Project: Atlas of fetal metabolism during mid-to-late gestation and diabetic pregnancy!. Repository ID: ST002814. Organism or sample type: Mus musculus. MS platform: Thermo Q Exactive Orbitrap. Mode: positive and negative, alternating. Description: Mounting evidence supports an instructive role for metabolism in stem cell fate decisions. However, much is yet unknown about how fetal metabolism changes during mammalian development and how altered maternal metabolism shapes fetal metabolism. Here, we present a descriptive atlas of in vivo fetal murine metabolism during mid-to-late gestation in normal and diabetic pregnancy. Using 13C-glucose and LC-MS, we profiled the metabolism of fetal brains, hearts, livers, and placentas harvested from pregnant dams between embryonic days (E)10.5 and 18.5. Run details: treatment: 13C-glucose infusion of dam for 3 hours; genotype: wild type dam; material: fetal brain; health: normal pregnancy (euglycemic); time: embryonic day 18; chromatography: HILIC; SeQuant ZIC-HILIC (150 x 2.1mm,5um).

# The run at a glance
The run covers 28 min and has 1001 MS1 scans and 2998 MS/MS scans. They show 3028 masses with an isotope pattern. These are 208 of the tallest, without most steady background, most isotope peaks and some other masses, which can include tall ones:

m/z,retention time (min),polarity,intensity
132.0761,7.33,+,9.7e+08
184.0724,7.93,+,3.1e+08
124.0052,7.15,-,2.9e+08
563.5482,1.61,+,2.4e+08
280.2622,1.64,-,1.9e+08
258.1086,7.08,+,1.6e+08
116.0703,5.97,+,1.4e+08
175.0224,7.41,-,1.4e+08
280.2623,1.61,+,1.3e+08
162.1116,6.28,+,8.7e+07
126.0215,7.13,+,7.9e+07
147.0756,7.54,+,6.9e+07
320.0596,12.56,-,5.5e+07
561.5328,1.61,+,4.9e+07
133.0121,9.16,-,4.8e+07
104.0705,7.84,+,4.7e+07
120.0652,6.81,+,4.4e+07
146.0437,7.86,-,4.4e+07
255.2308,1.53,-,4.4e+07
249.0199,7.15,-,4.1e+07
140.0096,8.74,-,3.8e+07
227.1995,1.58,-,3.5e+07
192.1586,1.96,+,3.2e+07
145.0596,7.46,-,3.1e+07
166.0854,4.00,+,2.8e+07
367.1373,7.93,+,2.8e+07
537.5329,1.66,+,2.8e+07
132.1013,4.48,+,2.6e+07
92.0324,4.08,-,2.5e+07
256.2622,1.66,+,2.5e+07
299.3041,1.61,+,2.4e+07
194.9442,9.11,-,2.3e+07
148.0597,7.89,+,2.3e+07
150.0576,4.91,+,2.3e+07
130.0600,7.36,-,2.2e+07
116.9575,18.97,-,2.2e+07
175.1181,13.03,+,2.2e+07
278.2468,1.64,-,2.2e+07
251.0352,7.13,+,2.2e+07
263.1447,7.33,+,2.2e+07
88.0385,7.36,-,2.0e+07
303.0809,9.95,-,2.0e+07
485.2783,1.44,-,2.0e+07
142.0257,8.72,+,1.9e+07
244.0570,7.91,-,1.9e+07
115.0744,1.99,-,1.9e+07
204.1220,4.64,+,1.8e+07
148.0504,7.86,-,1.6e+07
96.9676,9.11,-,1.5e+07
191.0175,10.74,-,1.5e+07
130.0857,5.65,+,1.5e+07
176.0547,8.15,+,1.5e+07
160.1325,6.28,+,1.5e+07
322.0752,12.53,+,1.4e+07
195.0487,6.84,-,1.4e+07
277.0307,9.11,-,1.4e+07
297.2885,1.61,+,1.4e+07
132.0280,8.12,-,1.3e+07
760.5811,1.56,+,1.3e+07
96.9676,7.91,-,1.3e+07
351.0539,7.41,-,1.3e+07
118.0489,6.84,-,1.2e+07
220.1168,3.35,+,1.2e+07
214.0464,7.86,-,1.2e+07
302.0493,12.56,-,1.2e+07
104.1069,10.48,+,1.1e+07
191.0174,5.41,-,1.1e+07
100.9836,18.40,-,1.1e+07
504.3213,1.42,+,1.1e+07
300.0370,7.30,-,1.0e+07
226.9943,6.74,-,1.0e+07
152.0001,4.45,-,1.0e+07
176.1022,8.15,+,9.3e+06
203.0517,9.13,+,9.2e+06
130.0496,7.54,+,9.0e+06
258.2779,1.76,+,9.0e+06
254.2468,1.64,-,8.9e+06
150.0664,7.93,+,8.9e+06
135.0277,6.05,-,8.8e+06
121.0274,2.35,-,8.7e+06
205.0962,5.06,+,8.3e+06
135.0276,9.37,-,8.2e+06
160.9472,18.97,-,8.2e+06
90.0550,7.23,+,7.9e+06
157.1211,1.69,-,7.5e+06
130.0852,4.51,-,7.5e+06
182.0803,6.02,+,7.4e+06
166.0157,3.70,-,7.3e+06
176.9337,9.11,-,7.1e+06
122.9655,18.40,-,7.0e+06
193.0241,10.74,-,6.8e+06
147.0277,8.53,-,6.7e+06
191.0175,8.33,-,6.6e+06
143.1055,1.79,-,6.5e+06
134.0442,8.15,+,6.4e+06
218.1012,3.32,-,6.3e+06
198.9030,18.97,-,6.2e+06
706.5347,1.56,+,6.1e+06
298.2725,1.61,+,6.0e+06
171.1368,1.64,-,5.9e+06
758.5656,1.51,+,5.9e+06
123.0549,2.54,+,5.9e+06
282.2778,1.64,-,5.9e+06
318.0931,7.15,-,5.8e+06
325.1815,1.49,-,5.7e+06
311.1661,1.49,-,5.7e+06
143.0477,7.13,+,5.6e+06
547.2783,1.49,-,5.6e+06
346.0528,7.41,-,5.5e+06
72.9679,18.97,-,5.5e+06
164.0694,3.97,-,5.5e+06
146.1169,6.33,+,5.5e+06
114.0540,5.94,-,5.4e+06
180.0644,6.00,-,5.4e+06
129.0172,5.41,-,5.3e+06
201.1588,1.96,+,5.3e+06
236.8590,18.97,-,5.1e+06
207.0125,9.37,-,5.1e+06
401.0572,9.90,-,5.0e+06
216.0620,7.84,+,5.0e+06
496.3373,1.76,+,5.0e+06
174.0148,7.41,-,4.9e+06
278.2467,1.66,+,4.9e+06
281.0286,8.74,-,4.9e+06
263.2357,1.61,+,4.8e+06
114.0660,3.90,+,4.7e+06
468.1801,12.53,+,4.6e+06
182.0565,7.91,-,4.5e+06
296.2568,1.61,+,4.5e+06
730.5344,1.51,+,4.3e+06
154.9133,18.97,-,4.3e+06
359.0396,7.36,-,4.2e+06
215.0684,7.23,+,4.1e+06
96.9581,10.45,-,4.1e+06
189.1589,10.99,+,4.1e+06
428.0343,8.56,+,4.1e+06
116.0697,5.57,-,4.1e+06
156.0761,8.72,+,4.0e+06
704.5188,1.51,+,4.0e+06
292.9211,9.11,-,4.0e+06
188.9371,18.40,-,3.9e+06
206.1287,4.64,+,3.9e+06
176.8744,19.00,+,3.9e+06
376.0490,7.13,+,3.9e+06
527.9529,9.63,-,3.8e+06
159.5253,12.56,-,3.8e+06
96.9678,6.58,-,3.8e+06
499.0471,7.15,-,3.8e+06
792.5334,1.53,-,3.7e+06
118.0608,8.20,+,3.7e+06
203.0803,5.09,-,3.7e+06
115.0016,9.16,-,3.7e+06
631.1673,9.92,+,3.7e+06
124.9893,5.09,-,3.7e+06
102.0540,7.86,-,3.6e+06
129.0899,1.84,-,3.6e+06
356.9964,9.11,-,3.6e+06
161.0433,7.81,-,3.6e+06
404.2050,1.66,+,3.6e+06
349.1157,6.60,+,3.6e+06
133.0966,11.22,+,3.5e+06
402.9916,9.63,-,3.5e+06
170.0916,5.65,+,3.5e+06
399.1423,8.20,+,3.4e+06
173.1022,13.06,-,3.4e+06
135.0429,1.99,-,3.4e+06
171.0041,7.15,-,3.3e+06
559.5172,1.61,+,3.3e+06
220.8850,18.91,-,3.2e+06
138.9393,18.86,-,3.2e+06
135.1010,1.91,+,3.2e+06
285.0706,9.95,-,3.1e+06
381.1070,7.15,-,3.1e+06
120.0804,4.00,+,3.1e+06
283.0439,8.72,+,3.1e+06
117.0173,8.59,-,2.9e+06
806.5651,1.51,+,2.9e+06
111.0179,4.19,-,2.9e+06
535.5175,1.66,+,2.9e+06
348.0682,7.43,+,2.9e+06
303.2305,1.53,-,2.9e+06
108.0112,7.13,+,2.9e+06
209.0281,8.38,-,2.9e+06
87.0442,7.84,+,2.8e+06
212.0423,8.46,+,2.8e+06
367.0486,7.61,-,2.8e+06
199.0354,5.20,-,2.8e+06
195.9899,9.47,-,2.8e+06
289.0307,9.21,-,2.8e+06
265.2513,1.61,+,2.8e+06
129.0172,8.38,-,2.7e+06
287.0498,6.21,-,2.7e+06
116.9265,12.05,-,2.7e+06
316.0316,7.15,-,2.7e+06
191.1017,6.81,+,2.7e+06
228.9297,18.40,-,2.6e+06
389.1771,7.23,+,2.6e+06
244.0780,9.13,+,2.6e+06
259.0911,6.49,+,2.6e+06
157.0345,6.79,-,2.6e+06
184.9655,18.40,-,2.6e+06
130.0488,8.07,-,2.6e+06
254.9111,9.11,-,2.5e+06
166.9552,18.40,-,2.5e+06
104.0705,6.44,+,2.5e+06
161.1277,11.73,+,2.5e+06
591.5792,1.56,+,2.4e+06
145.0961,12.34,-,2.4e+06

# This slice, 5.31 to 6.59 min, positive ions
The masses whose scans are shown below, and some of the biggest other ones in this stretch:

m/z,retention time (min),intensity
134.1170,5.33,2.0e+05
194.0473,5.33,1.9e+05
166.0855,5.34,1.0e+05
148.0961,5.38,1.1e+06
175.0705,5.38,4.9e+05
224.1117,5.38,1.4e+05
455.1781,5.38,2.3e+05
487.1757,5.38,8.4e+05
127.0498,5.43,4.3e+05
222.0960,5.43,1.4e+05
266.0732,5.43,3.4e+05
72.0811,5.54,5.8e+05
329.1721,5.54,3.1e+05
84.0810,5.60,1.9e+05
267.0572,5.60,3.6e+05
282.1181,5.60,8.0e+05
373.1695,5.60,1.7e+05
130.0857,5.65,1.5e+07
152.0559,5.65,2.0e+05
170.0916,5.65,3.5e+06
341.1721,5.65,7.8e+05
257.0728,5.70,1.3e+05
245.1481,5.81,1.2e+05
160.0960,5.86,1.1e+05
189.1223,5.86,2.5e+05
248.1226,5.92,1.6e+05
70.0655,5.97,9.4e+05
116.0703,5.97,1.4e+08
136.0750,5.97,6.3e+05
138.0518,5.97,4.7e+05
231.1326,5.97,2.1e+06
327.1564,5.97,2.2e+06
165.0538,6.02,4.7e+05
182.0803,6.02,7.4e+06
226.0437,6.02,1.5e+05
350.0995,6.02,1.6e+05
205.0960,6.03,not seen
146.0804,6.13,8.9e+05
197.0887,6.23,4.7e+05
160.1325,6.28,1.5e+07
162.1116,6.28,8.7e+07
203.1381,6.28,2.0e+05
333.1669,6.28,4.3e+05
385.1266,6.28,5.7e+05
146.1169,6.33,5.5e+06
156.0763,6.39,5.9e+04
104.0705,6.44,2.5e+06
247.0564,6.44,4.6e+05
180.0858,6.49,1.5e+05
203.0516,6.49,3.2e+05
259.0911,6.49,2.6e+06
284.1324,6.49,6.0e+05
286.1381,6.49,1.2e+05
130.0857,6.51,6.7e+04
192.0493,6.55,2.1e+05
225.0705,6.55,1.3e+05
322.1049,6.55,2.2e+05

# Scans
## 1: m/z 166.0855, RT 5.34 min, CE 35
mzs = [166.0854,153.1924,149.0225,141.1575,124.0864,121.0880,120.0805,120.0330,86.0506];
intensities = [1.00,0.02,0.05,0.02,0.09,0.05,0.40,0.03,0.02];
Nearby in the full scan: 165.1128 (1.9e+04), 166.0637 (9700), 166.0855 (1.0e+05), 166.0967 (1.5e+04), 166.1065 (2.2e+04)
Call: C9H12NO2+; most likely C9H11NO2 as [M+H]+. No structure assigned. Estimated probability 0.95.
Peaks:
- 120.0805 C8H10N+ (CH2O2 lost)
- 121.0880 C8H11N+•
- 166.0854 precursor
Chance of each structure for C9H11NO2 [M+H]+:
- Phenylalanine, NC(Cc1ccccc1)C(=O)O (29%)
- none of these (71%)

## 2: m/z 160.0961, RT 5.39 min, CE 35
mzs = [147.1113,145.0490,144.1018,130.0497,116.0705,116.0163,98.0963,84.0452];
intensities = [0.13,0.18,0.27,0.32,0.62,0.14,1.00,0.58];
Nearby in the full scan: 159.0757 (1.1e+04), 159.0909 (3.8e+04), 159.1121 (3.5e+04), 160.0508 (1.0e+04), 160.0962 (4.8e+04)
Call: C7H14NO3+; most likely C7H13NO3 as [M+H]+. No structure assigned. Estimated probability 0.92.
Peaks:
- 84.0452 C4H6NO+ (C3H8O2 lost)
- 98.0963 C6H12N+ (CH2O3 lost)
- 116.0705 C5H10NO2+ (C2H4O lost)
- 130.0497 C5H8NO3+ (C2H6 lost)
Chance of each structure for C7H13NO3 [M+H]+:
- 3-hydroxy-2-(prop-2-enylamino)butanoic acid, C=CCNC(C(=O)O)C(C)O (7%)
- 1-(1-hydroxyethyl)pyrrolidine-2-carboxylic acid, CC(O)N1CCCC1C(=O)O (4%)
- none of these (89%)

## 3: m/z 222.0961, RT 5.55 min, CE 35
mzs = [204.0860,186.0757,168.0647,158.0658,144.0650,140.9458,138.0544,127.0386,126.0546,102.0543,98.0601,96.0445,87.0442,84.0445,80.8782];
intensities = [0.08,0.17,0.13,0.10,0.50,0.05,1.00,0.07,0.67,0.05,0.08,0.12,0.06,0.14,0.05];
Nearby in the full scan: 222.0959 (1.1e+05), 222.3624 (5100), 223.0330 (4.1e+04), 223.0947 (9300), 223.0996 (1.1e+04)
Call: Level 2: N-acetylglucosamine | C8H15NO6 | [M+H]+ | CC(O)=NC1C(O)OC(CO)C(O)C1O Alternative with the same formula: N-Acetyl-D-Mannosamine (CC(O)=NC(C=O)C(O)C(O)C(O)CO).
Peaks:
- 84.0445 C4H6NO+
- 96.0445 C5H6NO+
- 98.0601 C5H8NO+
- 126.0546 C6H8NO2+
- 127.0386 C6H7O3+
- 138.0544 C7H8NO2+
- 144.0650 C6H10NO3+ (C2H6O3 lost)
- 168.0647 C8H10NO3+ (3 H2O lost)
- 186.0757 C8H12NO4+ (2 H2O lost)
- 204.0860 C8H14NO5+ (H2O lost)

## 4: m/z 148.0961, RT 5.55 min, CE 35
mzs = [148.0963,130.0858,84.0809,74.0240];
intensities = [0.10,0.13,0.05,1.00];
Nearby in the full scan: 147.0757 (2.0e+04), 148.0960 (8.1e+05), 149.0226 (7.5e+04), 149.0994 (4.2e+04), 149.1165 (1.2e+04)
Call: Tentative: Hydroxyisoleucine (C6H13NO3, [M+H]+), CC(O)C(C)C(N)C(=O)O, or a close isomer.
Peaks:
- 74.0240 C2H4NO2+ (C4H10O lost)
- 84.0809 C5H10N+ (CH2O2 + H2O lost)
- 130.0858 C6H12NO2+ (H2O lost)
- 148.0963 precursor

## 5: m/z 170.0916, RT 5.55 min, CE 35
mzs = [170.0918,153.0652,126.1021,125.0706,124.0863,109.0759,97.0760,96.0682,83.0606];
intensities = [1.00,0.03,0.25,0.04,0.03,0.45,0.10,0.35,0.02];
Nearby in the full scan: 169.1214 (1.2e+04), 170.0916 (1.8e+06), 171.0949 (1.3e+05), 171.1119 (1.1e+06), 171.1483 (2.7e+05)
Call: [M+H]+, C7H11N3O2, Cn1cncc1CC(N)C(=O)O, 3-methylhistidine [level 2] The spectrum does not separate it from 1-Methyl-L-histidine (Cn1cnc(CC(N)C(=O)O)c1).
Peaks:
- 83.0606 C4H7N2+ (C3H5NO2 lost)
- 97.0760 C5H9N2+ (C2H3NO2 lost)
- 109.0759 C6H9N2+ (CH3NO2 lost)
- 124.0863 C6H10N3+ (CH2O2 lost)
- 125.0706 C6H9N2O+ (CH3NO lost)
- 126.1021 C6H12N3+ (CO2 lost)
- 153.0652 C7H9N2O2+ (NH3 lost)
- 170.0918 precursor

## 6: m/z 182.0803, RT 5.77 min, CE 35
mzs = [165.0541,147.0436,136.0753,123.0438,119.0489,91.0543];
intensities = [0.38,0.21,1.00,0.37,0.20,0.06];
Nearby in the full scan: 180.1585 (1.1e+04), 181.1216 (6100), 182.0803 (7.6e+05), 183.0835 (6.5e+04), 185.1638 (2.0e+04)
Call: Level 2: Tyrosine | C9H11NO3 | [M+H]+ | NC(Cc1ccc(O)cc1)C(=O)O.
Peaks:
- 91.0543 C7H7+ (C2H5NO3 lost)
- 119.0489 C8H7O+ (CH5NO2 lost)
- 123.0438 C7H7O2+ (C2H5NO lost)
- 136.0753 C8H10NO+ (CH2O2 lost)
- 147.0436 C9H7O2+ (H2O + NH3 lost)
- 165.0541 C9H9O3+ (NH3 lost)

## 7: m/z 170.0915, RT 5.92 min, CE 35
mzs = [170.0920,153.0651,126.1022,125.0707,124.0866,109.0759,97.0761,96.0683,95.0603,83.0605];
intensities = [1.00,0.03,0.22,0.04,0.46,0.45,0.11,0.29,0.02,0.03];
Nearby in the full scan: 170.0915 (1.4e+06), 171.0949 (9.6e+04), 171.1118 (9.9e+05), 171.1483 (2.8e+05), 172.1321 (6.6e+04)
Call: [M+H]+, C7H11N3O2, Cn1cncc1CC(N)C(=O)O, 3-methylhistidine [level 2] Ambiguous: 1-Methyl-L-histidine (Cn1cnc(CC(N)C(=O)O)c1) fits too.
Peaks:
- 83.0605 C4H7N2+ (C3H5NO2 lost)
- 95.0603 C5H7N2+ (C2H5NO2 lost)
- 97.0761 C5H9N2+ (C2H3NO2 lost)
- 109.0759 C6H9N2+ (CH3NO2 lost)
- 124.0866 C6H10N3+ (CH2O2 lost)
- 125.0707 C6H9N2O+ (CH3NO lost)
- 126.1022 C6H12N3+ (CO2 lost)
- 153.0651 C7H9N2O2+ (NH3 lost)
- 170.0920 precursor

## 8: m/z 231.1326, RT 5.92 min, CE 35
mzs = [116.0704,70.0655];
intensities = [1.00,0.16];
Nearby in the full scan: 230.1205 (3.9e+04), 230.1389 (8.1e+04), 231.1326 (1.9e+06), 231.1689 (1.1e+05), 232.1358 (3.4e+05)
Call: Ion formula C10H19N2O4+; adduct and structure open. Estimated probability 1.00.
Peaks:
- 70.0655 C4H8N+
- 116.0704 C5H10NO2+

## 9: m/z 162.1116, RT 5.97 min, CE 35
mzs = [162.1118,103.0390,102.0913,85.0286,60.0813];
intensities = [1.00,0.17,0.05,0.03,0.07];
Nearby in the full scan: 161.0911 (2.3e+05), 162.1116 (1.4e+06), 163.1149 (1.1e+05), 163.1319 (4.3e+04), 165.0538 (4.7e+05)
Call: Ion formula C7H16NO3+; adduct and structure open. Estimated probability 1.00.
Peaks:
- 60.0813 C3H10N+
- 85.0286 C4H5O2+
- 102.0913 C5H12NO+ (C2H4O2 lost)
- 103.0390 C4H7O3+ (C3H9N lost)
- 162.1118 precursor

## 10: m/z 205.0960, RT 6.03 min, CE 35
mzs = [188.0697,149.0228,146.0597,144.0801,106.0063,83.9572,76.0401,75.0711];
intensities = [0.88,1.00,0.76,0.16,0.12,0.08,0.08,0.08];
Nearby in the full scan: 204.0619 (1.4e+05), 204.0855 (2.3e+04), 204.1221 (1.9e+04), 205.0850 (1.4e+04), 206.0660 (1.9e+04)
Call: [M+H]+ of C11H12N2O2; best candidate, uncertain: Tryptophan, NC(Cc1c[nH]c2ccccc12)C(=O)O. Estimated probability 0.59.
Peaks:
- 76.0401 C2H6NO2+
- 144.0801 C10H10N+ (CH3NO2 lost)
- 146.0597 C9H8NO+ (C2H5NO lost)
- 188.0697 C11H10NO2+ (NH3 lost)
Chance of each structure for C11H12N2O2 [M+H]+:
- Tryptophan, NC(Cc1c[nH]c2ccccc12)C(=O)O (59%)
- 2-(1H-indol-3-ylmethylamino)acetic acid, O=C(O)CNCc1c[nH]c2ccccc12 (3%)
- none of these (38%)

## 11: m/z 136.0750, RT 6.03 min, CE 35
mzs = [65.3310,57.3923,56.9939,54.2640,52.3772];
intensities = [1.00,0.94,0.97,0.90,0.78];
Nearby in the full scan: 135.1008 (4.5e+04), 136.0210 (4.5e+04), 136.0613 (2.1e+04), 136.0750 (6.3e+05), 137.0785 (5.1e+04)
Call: This mass peaks at the same time as that of scan 6, which has this ion among its fragments, so it may be a piece broken off in the ion source. From this scan alone: Tentative composition C8H10NO+. This scan alone may not settle the call. Some main peaks are unassigned, so the spectrum may be mixed.

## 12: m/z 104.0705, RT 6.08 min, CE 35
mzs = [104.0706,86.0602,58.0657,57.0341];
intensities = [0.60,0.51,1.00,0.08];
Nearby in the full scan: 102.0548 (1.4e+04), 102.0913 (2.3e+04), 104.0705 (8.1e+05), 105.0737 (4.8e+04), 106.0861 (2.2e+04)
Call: Likely 3-aminoisobutanoic acid, CC(CN)C(=O)O (C4H9NO2, [M+H]+). Estimated probability 0.70.
Peaks:
- 57.0341 C3H5O+ (CH5NO lost)
- 58.0657 C3H8N+ (CH2O2 lost)
- 86.0602 C4H8NO+ (H2O lost)
- 104.0706 precursor
Chance of each structure for C4H9NO2 [M+H]+:
- 3-aminoisobutanoic acid, CC(CN)C(=O)O (70%)
- none of these (30%)

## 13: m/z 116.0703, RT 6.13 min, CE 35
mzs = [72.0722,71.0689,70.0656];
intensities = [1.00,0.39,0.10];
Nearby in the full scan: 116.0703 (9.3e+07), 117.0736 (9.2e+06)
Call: Tentative composition C5H10NO2+. Some main peaks are unassigned, so the spectrum may be mixed.

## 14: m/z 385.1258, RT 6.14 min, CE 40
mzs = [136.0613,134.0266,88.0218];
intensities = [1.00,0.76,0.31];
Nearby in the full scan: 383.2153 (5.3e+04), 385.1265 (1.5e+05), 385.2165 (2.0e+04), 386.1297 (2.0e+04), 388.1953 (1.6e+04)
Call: [M+H]+ of C14H20N6O5S: S-adenosylhomocysteine, Nc1ncnc2c1ncn2C1OC(CSCCC(N)C(=O)O)C(O)C1O. Estimated probability 0.91.
Peaks:
- 88.0218 C3H6NS+
- 134.0266 C4H8NO2S+ (piece *SCCC(N)C(=O)O)
- 136.0613 C5H6N5+ protonated adenine
Chance of each structure for C14H20N6O5S [M+H]+:
- S-adenosylhomocysteine, Nc1ncnc2c1ncn2C1OC(CSCCC(N)C(=O)O)C(O)C1O (91%)
- none of these (9%)

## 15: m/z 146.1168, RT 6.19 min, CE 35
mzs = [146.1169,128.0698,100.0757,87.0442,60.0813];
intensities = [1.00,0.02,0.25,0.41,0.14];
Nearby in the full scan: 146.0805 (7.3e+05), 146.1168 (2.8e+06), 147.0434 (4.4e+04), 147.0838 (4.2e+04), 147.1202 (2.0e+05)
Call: Ion formula C7H16NO2+; adduct and structure open. Estimated probability 1.00.
Peaks:
- 60.0813 C3H10N+ (C4H6O2 lost)
- 87.0442 C4H7O2+ (C3H9N lost)
- 100.0757 C5H10NO+ (C2H6O lost)
- 146.1169 precursor

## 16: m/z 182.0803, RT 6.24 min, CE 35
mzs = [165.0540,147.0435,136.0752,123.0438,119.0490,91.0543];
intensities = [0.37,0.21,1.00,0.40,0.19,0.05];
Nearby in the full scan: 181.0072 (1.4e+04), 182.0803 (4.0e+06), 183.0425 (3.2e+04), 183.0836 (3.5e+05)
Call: Tyrosine, C9H11NO3, [M+H]+, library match (level 2). SMILES NC(Cc1ccc(O)cc1)C(=O)O.
Peaks:
- 91.0543 C7H7+ (C2H5NO3 lost)
- 119.0490 C8H7O+ (CH5NO2 lost)
- 123.0438 C7H7O2+ (C2H5NO lost)
- 136.0752 C8H10NO+ (CH2O2 lost)
- 147.0435 C9H7O2+ (H2O + NH3 lost)
- 165.0540 C9H9O3+ (NH3 lost)

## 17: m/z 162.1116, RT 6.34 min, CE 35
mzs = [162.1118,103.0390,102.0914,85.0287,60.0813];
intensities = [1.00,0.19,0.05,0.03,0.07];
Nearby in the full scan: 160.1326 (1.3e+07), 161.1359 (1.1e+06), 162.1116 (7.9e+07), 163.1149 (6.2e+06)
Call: Ion formula C7H16NO3+; adduct and structure open. Estimated probability 1.00.
Peaks:
- 60.0813 C3H10N+
- 85.0287 C4H5O2+
- 102.0914 C5H12NO+ (C2H4O2 lost)
- 103.0390 C4H7O3+ (C3H9N lost)
- 162.1118 precursor

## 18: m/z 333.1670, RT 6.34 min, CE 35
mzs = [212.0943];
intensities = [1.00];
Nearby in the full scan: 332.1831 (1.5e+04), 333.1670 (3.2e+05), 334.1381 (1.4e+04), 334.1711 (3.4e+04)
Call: Tentative formulas, best first: C13H26N4O4P+, score 0.30.

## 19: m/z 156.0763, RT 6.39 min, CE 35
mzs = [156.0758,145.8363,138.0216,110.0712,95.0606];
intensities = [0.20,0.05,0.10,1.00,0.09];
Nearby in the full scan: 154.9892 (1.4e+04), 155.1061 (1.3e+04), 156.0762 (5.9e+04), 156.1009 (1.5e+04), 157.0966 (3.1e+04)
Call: C6H10N3O2+; most likely C6H9N3O2 as [M+H]+. No structure assigned. Estimated probability 0.70.
Peaks:
- 95.0606 C5H7N2+ (CH3NO2 lost)
- 110.0712 C5H8N3+ (CH2O2 lost)
- 156.0758 precursor
Chance of each structure for C6H9N3O2 [M+H]+:
- histidine, NC(Cc1c[nH]cn1)C(=O)O (48%)
- Cc1ncc(N)n1CC(=O)O (in silico) (4%)
- 2-amino-1,3-diazabicyclo[3.2.0]hept-2-ene-7-carboxylic acid, NC1=NCC2CC(C(=O)O)N12 (3%)
- none of these (45%)

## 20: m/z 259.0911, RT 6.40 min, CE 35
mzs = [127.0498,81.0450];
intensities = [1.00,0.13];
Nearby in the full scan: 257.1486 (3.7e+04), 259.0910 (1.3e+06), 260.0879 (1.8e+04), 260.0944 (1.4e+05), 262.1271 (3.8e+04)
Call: C10H15N2O6+; most likely C10H14N2O6 as [M+H]+. No structure assigned. Estimated probability 0.97.
Peaks:
- 81.0450 C4H5N2+
- 127.0498 C5H7N2O2+
Chance of each structure for C10H14N2O6 [M+H]+:
- Imidazoleacetic acid riboside, O=C(O)Cc1cn(C2OC(CO)C(O)C2O)cn1 (45%)
- none of these (55%)

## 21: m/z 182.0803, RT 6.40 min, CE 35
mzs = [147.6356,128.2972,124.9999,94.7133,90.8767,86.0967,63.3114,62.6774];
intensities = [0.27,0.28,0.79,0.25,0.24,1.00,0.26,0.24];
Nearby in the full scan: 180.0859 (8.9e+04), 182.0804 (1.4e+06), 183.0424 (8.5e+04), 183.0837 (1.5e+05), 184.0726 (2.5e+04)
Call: Ion formula C9H12NO3+; adduct and structure open. Some main peaks are unassigned, so the spectrum may be mixed.

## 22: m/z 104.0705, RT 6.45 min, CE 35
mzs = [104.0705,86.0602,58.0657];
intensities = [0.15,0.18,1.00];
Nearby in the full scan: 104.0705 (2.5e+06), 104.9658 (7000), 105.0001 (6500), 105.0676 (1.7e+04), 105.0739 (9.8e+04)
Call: Likely 3-aminoisobutanoic acid, CC(CN)C(=O)O (C4H9NO2, [M+H]+). Estimated probability 0.70.
Peaks:
- 58.0657 C3H8N+ (CH2O2 lost)
- 86.0602 C4H8NO+ (H2O lost)
- 104.0705 precursor
Chance of each structure for C4H9NO2 [M+H]+:
- 3-aminoisobutanoic acid, CC(CN)C(=O)O (70%)
- none of these (30%)

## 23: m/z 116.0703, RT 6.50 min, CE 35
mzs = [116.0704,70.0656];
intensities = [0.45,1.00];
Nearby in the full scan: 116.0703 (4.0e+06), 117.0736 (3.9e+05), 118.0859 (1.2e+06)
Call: Likely Proline, O=C(O)C1CCCN1 (C5H9NO2, [M+H]+). This scan alone may not settle the call. Estimated probability 0.84.
Peaks:
- 70.0656 C4H8N+ pyrrolinium (proline/pyrrolidine immonium)
- 116.0704 precursor
Chance of each structure for C5H9NO2 [M+H]+:
- Proline, O=C(O)C1CCCN1 (84%)
- none of these (16%)

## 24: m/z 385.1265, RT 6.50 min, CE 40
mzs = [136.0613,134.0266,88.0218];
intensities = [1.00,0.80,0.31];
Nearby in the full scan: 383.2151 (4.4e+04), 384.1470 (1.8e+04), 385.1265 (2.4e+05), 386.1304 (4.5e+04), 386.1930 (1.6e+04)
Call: [M+H]+ of C14H20N6O5S: S-adenosylhomocysteine, Nc1ncnc2c1ncn2C1OC(CSCCC(N)C(=O)O)C(O)C1O. Estimated probability 0.91.
Peaks:
- 88.0218 C3H6NS+
- 134.0266 C4H8NO2S+ (piece *SCCC(N)C(=O)O)
- 136.0613 C5H6N5+ protonated adenine
Chance of each structure for C14H20N6O5S [M+H]+:
- S-adenosylhomocysteine, Nc1ncnc2c1ncn2C1OC(CSCCC(N)C(=O)O)C(O)C1O (91%)
- none of these (9%)

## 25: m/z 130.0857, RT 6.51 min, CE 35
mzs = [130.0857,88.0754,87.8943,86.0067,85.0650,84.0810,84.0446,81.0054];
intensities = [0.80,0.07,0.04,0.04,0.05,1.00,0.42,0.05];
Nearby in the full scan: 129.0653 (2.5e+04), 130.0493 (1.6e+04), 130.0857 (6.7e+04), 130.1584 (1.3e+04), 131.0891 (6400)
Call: C6H12NO2+; most likely C6H11NO2 as [M+H]+. No structure assigned. Estimated probability 0.87. Class: Carboxylic acids and derivatives.
Peaks:
- 84.0446 C4H6NO+ (C2H6O lost)
- 84.0810 C5H10N+ (CH2O2 lost)
- 85.0650 C5H9O+ (CH3NO lost)
- 88.0754 C4H10NO+ (C2H2O lost)
- 130.0857 precursor
Chance of each structure for C6H11NO2 [M+H]+:
- Pipecolic acid, O=C(O)C1CCCCN1 (13%)
- cycloleucine, NC1(C(=O)O)CCCC1 (6%)
- N-Methyl-L-proline, CN1CCCC1C(=O)O (3%)
- none of these (78%)

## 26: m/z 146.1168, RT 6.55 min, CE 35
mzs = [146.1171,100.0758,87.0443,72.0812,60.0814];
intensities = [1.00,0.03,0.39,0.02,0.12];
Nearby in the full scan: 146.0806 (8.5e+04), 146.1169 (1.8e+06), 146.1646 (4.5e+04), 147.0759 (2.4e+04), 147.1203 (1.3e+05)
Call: Ion formula C7H16NO2+; adduct and structure open. Estimated probability 1.00.
Peaks:
- 60.0814 C3H10N+ (C4H6O2 lost)
- 72.0812 C4H10N+ (C3H6O2 lost)
- 87.0443 C4H7O2+ (C3H9N lost)
- 100.0758 C5H10NO+ (C2H6O lost)
- 146.1171 precursor

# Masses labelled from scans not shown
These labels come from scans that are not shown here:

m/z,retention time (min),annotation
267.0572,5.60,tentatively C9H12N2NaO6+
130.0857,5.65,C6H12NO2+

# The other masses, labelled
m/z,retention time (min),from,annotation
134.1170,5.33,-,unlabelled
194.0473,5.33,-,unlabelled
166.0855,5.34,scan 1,probably C9H11NO2 [M+H]+
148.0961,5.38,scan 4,"tentatively Hydroxyisoleucine or an isomer, C6H13NO3 [M+H]+"
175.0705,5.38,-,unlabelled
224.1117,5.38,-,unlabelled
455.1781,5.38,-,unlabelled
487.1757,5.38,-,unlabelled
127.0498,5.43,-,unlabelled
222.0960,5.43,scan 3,"putatively N-acetylglucosamine or an isomer, C8H15NO6 [M+H]+"
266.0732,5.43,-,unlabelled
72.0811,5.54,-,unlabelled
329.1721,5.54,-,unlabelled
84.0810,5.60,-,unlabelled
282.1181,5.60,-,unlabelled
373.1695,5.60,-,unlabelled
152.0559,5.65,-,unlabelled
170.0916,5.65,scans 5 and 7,"putatively 3-methylhistidine or an isomer, C7H11N3O2 [M+H]+"
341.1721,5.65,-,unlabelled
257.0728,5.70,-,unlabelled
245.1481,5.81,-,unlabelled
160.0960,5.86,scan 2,probably C7H13NO3 [M+H]+
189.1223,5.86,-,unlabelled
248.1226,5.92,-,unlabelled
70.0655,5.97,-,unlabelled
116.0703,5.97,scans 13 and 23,"likely Proline, C5H9NO2 [M+H]+"
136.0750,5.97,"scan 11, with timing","C8H10NO+, probably an in-source fragment of the molecule that gives 182.0803 (putatively Tyrosine)"
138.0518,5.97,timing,probably [M+Na]+ of the molecule that gives 116.0703 (likely Proline)
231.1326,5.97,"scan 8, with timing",probably [2M+H]+ of the molecule that gives 116.0703 (likely Proline)
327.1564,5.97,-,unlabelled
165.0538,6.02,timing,probably [M+H-NH3]+ of the molecule that gives 182.0803 (putatively Tyrosine)
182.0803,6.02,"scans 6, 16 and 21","putatively Tyrosine, C9H11NO3 [M+H]+"
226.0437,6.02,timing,probably [M+2Na-H]+ of the molecule that gives 182.0803 (putatively Tyrosine)
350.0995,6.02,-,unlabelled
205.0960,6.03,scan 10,"tentatively Tryptophan, C11H12N2O2 [M+H]+ (not in the survey scan, so doubtful)"
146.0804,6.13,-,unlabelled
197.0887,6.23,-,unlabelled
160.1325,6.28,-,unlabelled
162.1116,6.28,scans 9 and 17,C7H16NO3+
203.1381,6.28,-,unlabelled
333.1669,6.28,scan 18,unlabelled
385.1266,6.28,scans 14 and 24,"S-adenosylhomocysteine, C14H20N6O5S [M+H]+"
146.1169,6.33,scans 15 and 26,C7H16NO2+
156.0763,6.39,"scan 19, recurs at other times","probably C6H9N3O2 [M+H]+ (perhaps background, or a peak's tail)"
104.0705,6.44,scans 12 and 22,"likely 3-aminoisobutanoic acid, C4H9NO2 [M+H]+"
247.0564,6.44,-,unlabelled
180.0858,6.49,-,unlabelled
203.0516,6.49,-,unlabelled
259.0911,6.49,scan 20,probably C10H14N2O6 [M+H]+
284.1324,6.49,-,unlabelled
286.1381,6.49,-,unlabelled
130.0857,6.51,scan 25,probably C6H11NO2 [M+H]+
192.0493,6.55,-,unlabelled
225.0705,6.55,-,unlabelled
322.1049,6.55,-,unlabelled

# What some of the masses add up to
- At 5.97 min, 3 masses probably come from one molecule, likely Proline (C5H9NO2): 116.0703 [M+H]+, 138.0518 [M+Na]+ and 231.1326 [2M+H]+.
- At 6.02 min, 4 masses probably come from one molecule, putatively Tyrosine (C9H11NO3): 182.0803 [M+H]+, 226.0437 [M+2Na-H]+, 165.0538 [M+H-NH3]+ and 136.0750 fragment.